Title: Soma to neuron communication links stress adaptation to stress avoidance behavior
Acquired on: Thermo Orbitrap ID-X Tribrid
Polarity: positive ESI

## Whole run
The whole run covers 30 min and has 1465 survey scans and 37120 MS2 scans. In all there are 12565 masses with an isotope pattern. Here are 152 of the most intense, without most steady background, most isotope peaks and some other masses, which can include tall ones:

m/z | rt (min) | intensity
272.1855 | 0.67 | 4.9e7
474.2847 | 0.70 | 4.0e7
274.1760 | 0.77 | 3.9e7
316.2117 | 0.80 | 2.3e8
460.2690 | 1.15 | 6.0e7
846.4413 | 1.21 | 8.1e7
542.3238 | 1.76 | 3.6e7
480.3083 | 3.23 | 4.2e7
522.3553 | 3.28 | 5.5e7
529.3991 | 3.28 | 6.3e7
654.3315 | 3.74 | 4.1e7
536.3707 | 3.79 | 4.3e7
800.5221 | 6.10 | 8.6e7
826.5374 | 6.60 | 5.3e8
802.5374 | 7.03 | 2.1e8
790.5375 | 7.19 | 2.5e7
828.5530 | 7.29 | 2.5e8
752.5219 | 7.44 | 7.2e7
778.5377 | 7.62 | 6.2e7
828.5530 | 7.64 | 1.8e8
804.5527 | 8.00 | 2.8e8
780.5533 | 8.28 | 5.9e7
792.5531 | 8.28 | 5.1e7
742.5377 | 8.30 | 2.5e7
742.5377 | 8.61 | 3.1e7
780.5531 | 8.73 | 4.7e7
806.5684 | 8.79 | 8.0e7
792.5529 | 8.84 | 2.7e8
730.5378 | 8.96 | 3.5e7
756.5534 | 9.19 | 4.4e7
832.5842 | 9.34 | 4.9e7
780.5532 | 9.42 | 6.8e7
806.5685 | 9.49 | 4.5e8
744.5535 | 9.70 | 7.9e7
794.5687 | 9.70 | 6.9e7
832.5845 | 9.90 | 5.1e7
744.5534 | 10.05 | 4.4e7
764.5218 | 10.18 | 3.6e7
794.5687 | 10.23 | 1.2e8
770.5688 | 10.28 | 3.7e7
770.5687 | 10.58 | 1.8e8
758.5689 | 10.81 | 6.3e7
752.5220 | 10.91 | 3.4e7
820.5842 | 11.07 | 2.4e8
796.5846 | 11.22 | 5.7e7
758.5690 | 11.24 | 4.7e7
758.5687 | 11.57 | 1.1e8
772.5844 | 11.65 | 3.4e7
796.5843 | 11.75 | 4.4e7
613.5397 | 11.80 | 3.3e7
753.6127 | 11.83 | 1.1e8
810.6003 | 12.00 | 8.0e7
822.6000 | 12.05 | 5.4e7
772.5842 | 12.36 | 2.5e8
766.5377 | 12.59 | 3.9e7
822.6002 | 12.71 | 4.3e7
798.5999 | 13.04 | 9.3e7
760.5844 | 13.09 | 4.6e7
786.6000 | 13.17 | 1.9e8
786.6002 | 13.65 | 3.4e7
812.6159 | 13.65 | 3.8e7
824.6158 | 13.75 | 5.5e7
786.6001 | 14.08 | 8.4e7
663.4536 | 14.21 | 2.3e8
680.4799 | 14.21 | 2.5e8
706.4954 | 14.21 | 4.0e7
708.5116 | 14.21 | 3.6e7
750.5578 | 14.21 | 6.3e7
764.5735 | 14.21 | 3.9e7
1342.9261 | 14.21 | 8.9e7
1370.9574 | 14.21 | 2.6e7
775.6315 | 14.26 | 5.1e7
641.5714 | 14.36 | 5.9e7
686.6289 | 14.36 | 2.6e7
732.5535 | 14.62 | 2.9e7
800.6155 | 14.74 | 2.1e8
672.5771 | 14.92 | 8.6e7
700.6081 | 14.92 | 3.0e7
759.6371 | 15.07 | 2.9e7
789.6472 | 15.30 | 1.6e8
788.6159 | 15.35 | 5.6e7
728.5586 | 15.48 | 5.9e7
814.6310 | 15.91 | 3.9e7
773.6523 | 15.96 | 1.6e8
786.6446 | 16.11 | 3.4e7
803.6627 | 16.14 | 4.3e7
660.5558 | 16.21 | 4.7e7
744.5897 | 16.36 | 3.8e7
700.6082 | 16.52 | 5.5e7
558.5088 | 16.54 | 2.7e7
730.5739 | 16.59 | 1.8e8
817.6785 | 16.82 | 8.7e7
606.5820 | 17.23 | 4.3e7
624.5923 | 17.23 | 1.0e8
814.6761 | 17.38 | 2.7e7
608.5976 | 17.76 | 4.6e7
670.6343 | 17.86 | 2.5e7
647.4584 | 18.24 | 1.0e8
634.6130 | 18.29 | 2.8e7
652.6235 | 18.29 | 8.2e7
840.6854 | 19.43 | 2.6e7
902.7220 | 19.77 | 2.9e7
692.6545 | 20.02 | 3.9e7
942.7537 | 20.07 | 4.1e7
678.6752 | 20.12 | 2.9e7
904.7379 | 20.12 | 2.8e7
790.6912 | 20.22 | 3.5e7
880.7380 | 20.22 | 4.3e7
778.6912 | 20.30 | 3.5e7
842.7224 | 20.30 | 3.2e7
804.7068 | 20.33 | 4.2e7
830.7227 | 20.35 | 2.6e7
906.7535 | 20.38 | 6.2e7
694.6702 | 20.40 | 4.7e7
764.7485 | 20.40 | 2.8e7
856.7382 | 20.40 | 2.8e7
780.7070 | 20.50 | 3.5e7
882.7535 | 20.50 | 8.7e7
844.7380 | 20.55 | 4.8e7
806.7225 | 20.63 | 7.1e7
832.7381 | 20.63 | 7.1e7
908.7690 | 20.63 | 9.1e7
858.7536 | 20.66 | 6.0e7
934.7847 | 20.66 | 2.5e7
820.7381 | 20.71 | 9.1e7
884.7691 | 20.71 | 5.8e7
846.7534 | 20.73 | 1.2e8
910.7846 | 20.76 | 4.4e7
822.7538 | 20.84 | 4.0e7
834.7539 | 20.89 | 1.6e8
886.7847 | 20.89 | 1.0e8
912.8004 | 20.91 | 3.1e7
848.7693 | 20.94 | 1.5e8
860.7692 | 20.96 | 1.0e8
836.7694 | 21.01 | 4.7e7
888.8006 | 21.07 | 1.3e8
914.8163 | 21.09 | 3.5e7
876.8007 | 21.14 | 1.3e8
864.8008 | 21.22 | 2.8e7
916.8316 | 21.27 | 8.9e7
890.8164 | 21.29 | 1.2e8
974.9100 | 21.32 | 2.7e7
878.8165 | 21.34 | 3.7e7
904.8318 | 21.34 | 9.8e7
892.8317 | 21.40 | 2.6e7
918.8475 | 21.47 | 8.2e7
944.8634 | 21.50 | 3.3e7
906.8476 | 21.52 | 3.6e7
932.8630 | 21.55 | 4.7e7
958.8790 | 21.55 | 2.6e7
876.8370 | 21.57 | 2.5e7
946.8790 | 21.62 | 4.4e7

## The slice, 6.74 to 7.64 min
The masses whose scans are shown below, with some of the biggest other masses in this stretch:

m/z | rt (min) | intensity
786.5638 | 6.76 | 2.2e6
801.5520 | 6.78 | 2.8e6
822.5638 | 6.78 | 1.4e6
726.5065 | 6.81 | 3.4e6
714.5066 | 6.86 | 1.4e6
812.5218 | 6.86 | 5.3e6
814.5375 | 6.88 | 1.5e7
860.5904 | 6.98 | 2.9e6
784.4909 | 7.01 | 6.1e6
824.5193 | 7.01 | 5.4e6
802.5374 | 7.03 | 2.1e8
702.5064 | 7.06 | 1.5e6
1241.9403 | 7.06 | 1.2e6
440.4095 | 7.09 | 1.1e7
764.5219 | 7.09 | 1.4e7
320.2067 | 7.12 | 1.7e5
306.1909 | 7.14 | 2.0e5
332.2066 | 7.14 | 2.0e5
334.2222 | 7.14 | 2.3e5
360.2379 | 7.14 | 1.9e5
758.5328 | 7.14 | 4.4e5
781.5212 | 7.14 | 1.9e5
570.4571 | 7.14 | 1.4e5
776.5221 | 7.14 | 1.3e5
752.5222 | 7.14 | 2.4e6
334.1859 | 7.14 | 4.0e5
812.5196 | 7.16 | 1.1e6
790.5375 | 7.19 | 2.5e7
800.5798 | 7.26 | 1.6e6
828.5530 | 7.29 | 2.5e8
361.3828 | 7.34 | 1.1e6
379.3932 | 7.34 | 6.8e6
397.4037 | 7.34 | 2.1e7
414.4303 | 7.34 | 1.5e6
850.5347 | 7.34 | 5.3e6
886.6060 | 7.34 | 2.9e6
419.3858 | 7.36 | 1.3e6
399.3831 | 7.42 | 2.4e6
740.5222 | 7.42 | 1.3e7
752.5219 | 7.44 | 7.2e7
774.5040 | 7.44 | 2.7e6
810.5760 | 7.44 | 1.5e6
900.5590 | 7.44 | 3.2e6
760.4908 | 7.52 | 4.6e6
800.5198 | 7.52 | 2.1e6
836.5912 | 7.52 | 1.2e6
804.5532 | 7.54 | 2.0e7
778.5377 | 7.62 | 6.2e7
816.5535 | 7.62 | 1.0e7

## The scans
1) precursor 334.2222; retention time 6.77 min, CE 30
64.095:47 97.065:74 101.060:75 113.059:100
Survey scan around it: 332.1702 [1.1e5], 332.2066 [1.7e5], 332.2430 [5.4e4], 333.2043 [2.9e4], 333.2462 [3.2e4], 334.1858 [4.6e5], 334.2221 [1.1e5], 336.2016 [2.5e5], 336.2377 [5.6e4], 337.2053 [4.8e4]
Tentative composition C16H32NO6+. Confidence 0.81. The spectrum may be mixed.
Fragment ions:
  97.065 C6H9O+
  101.060 C5H9O2+
  113.059 C6H9O2+

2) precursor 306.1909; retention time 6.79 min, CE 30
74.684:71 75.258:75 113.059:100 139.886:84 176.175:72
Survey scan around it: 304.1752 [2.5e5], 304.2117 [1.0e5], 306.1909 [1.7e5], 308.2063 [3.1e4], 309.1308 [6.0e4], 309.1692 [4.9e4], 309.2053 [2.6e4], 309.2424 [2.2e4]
Tentative composition C14H28NO6+. Some main peaks are unassigned, so the spectrum may be mixed.

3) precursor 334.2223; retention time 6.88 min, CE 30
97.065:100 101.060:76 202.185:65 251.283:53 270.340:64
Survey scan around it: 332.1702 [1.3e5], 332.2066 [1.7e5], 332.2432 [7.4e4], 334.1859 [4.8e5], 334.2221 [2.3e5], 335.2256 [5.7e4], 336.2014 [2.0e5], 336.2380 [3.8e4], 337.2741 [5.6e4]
Tentative composition C16H32NO6+. Some main peaks are unassigned, so the spectrum may be mixed. The spectrum may be mixed.

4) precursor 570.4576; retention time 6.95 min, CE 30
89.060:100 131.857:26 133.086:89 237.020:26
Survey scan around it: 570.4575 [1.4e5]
Tentative composition C29H64NO9+. Confidence 0.69.
Fragment ions:
  89.060 C4H9O2+
  133.086 C6H13O3+

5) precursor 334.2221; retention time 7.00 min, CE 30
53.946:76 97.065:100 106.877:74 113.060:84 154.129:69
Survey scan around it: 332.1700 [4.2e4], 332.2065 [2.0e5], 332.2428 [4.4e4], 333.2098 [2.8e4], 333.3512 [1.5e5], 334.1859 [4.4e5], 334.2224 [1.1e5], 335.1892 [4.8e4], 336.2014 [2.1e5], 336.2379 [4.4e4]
Tentative composition C16H32NO6+. Some main peaks are unassigned, so the spectrum may be mixed. The spectrum may be mixed.

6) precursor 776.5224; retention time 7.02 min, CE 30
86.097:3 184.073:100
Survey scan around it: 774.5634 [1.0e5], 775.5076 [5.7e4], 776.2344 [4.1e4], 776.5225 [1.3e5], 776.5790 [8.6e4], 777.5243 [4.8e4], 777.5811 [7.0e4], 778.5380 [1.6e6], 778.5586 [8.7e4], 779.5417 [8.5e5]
C44H75NO8P+; most likely C44H74NO8P as [M+H]+. No structure assigned. Confidence 0.98. Class: Glycerophospholipids.
Fragment ions:
  184.073 C5H15NO4P+

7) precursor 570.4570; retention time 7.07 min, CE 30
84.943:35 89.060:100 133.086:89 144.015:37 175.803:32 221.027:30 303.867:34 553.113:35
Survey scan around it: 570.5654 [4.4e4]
Tentative composition C29H64NO9+.

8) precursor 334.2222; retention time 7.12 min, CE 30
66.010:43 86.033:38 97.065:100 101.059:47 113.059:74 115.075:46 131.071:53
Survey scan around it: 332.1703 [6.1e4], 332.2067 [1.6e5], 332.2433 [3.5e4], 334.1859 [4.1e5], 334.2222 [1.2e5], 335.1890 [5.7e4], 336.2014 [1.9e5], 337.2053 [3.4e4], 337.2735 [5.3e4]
Ion formula C16H32NO6+; adduct and structure open. Confidence 0.95.
Fragment ions:
  66.010 C4H2O+•
  97.065 C6H9O+
  101.059 C5H9O2+
  113.059 C6H9O2+
  115.075 C6H11O2+
  131.071 C6H11O3+

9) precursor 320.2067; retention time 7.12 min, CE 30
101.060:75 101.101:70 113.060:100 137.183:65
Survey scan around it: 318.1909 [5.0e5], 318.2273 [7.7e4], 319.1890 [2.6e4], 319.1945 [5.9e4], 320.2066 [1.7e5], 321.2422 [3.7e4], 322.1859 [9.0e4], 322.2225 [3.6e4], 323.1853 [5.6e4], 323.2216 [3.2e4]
Tentative composition C15H30NO6+. Confidence 0.79.
Fragment ions:
  101.060 C5H9O2+
  113.060 C6H9O2+

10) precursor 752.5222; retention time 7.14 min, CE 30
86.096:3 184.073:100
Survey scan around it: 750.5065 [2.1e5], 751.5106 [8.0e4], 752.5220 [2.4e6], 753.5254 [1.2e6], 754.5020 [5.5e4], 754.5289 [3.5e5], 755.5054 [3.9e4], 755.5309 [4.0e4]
C42H75NO8P+; most likely C42H74NO8P as [M+H]+. No structure assigned. Confidence 0.99. Class: Glycerophospholipids.
Fragment ions:
  184.073 C5H15NO4P+

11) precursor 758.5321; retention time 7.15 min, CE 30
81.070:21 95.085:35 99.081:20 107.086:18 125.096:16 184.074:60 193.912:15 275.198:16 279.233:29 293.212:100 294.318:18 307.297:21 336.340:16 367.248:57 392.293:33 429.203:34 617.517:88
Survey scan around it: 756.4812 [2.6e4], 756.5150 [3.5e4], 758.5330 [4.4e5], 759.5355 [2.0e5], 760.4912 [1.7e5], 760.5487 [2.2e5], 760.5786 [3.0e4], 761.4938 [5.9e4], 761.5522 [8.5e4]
Ion formula C41H77NO9P+; adduct and structure open. Confidence 0.96. Class: Glycerophospholipids.
Fragment ions:
  81.070 C6H9+
  95.085 C7H11+
  99.081 C6H11O+
  107.086 C8H11+
  125.096 C8H13O+
  184.074 C5H15NO4P+
  293.212 C21H27N+•
  392.293 C27H38NO+
  429.203 C21H34O7P+

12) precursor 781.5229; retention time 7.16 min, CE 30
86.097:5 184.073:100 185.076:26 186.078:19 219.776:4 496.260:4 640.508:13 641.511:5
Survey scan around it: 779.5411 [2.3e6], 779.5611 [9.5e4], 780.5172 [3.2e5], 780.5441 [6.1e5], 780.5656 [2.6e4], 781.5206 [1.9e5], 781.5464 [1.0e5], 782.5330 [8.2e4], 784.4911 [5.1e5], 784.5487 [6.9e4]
Tentative composition C43H75NO9P+. The selected precursor is its M+1 isotope peak. Confidence 0.56.

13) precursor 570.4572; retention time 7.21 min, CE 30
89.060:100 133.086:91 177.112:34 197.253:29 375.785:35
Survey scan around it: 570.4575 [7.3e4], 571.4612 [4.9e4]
Tentatively CCCCCCCCCCCCCOCCOCCOCCOCCOCCOCCOCCOCCO or a related isomer (C29H60O9, [M+NH4]+). Confidence 0.51.
Fragment ions:
  89.060 C4H9O2+
  133.086 C6H13O3+
  177.112 C8H17O4+

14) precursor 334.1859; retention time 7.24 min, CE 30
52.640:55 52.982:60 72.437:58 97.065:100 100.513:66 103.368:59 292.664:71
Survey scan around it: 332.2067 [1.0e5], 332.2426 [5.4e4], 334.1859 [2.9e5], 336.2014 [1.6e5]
Ion formula C15H28NO7+; adduct and structure open. A better scan would help confirm this. Some main peaks are unassigned, so the spectrum may be mixed.

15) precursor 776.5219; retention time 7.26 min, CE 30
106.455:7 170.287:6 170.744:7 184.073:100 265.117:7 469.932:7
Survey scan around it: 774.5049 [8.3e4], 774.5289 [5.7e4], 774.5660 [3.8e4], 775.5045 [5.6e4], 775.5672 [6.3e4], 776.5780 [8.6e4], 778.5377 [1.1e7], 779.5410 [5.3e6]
C44H75NO8P+; most likely C44H74NO8P as [M+H]+. No structure assigned. Confidence 0.92. Class: Glycerophospholipids.
Fragment ions:
  184.073 C5H15NO4P+

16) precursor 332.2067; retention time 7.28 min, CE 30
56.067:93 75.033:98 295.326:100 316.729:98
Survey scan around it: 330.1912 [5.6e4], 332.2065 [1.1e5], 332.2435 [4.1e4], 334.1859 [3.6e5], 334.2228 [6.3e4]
Tentative composition C16H30NO6+. A better scan would help confirm this. Some main peaks are unassigned, so the spectrum may be mixed.

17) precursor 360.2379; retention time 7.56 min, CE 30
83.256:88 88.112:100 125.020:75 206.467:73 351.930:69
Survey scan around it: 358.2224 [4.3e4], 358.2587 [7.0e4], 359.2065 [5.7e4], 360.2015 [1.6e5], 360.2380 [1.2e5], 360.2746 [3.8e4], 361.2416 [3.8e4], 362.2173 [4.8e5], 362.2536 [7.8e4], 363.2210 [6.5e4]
Tentative composition C18H34NO6+. A better scan would help confirm this. Some main peaks are unassigned, so the spectrum may be mixed. The spectrum may be mixed.

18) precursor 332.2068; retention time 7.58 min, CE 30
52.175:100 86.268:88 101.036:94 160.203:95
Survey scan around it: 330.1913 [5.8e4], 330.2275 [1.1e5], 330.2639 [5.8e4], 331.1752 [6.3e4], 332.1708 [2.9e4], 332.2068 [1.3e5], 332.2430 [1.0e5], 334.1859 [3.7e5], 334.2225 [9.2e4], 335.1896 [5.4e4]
Tentative composition C16H30NO6+. A better scan would help confirm this. Some main peaks are unassigned, so the spectrum may be mixed.

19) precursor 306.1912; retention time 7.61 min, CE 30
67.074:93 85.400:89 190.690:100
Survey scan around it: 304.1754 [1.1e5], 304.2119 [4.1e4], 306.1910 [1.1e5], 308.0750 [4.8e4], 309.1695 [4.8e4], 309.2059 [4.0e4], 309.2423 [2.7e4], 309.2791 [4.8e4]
Tentative composition C14H28NO6+. A better scan would help confirm this. Some main peaks are unassigned, so the spectrum may be mixed.

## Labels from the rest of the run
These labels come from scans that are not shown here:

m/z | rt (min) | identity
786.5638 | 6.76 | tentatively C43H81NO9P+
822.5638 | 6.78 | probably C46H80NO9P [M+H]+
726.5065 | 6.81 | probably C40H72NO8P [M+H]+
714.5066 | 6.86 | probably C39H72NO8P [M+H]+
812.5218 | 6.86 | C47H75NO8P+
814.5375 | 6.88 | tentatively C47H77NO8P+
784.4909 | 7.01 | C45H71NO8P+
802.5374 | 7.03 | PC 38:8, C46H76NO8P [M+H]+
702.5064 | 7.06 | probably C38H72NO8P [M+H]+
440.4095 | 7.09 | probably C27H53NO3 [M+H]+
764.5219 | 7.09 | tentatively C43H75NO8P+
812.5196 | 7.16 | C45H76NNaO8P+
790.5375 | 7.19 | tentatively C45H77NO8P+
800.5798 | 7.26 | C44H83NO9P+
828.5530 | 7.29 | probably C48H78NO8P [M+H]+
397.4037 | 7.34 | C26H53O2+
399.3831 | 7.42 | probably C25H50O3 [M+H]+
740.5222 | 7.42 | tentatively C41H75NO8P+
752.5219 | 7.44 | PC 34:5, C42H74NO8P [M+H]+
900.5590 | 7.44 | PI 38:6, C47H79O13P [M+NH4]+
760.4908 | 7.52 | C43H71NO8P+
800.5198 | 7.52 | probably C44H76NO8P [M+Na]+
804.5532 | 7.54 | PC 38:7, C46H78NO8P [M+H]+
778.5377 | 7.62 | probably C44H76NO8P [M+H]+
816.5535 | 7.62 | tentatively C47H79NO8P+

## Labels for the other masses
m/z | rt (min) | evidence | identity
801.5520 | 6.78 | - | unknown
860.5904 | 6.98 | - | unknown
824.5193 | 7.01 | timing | probably [M+Na]+ of the molecule that gives 802.5374 (PC 38:8)
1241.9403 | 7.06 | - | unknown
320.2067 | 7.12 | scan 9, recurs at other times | tentatively C15H30NO6+ (perhaps background, or a peak's tail)
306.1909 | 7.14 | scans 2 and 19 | tentatively C14H28NO6+ (the spectrum may be mixed)
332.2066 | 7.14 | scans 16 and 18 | tentatively C16H30NO6+ (the spectrum may be mixed)
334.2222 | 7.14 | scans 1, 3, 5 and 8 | tentatively C16H32NO6+ (the spectrum may be mixed)
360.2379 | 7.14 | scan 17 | tentatively C18H34NO6+ (the spectrum may be mixed)
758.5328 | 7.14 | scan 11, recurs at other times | C41H77NO9P+ (perhaps background, or a peak's tail)
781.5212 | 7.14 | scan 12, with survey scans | probably an isotope peak of 780.5172
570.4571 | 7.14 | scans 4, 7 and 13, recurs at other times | tentatively CCCCCCCCCCCCCOCCOCCOCCOCCOCCOCCOCCOCCO or an isomer, C29H60O9 [M+NH4]+, usually a lab contaminant (perhaps background, or a peak's tail)
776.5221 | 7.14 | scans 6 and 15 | probably C44H74NO8P [M+H]+
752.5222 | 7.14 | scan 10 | probably C42H74NO8P [M+H]+
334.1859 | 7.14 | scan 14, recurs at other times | probably C15H28NO7+ (the spectrum may be mixed) (perhaps background, or a peak's tail)
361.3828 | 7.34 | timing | probably [M+H-2H2O]+ of the molecule that gives 397.4037 (C26H52O2)
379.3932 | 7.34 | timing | probably [M+H-H2O]+ of the molecule that gives 397.4037 (C26H52O2)
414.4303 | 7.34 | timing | probably [M+NH4]+ of the molecule that gives 397.4037 (C26H52O2)
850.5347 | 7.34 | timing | probably [M+Na]+ of the molecule that gives 828.5530 (C48H78NO8P)
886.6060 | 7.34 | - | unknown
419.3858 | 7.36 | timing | probably [M+Na]+ of the molecule that gives 397.4037 (C26H52O2)
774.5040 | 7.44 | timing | probably [M+Na]+ of the molecule that gives 752.5219 (PC 34:5)
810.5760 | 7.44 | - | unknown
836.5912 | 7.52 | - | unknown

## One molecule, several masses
- At 7.03 min, 2 masses probably come from one molecule, PC 38:8 (C46H76NO8P): 802.5374 [M+H]+ and 824.5193 [M+Na]+.
- At 7.29 min, 2 masses probably come from one molecule, C48H78NO8P: 828.5530 [M+H]+ and 850.5347 [M+Na]+.
- At 7.34 min, 5 masses probably come from one molecule, C26H52O2: 397.4037 [M+H]+, 419.3858 [M+Na]+, 414.4303 [M+NH4]+, 379.3932 [M+H-H2O]+ and 361.3828 [M+H-2H2O]+.
- At 7.44 min, 2 masses probably come from one molecule, PC 34:5 (C42H74NO8P): 752.5219 [M+H]+ and 774.5040 [M+Na]+.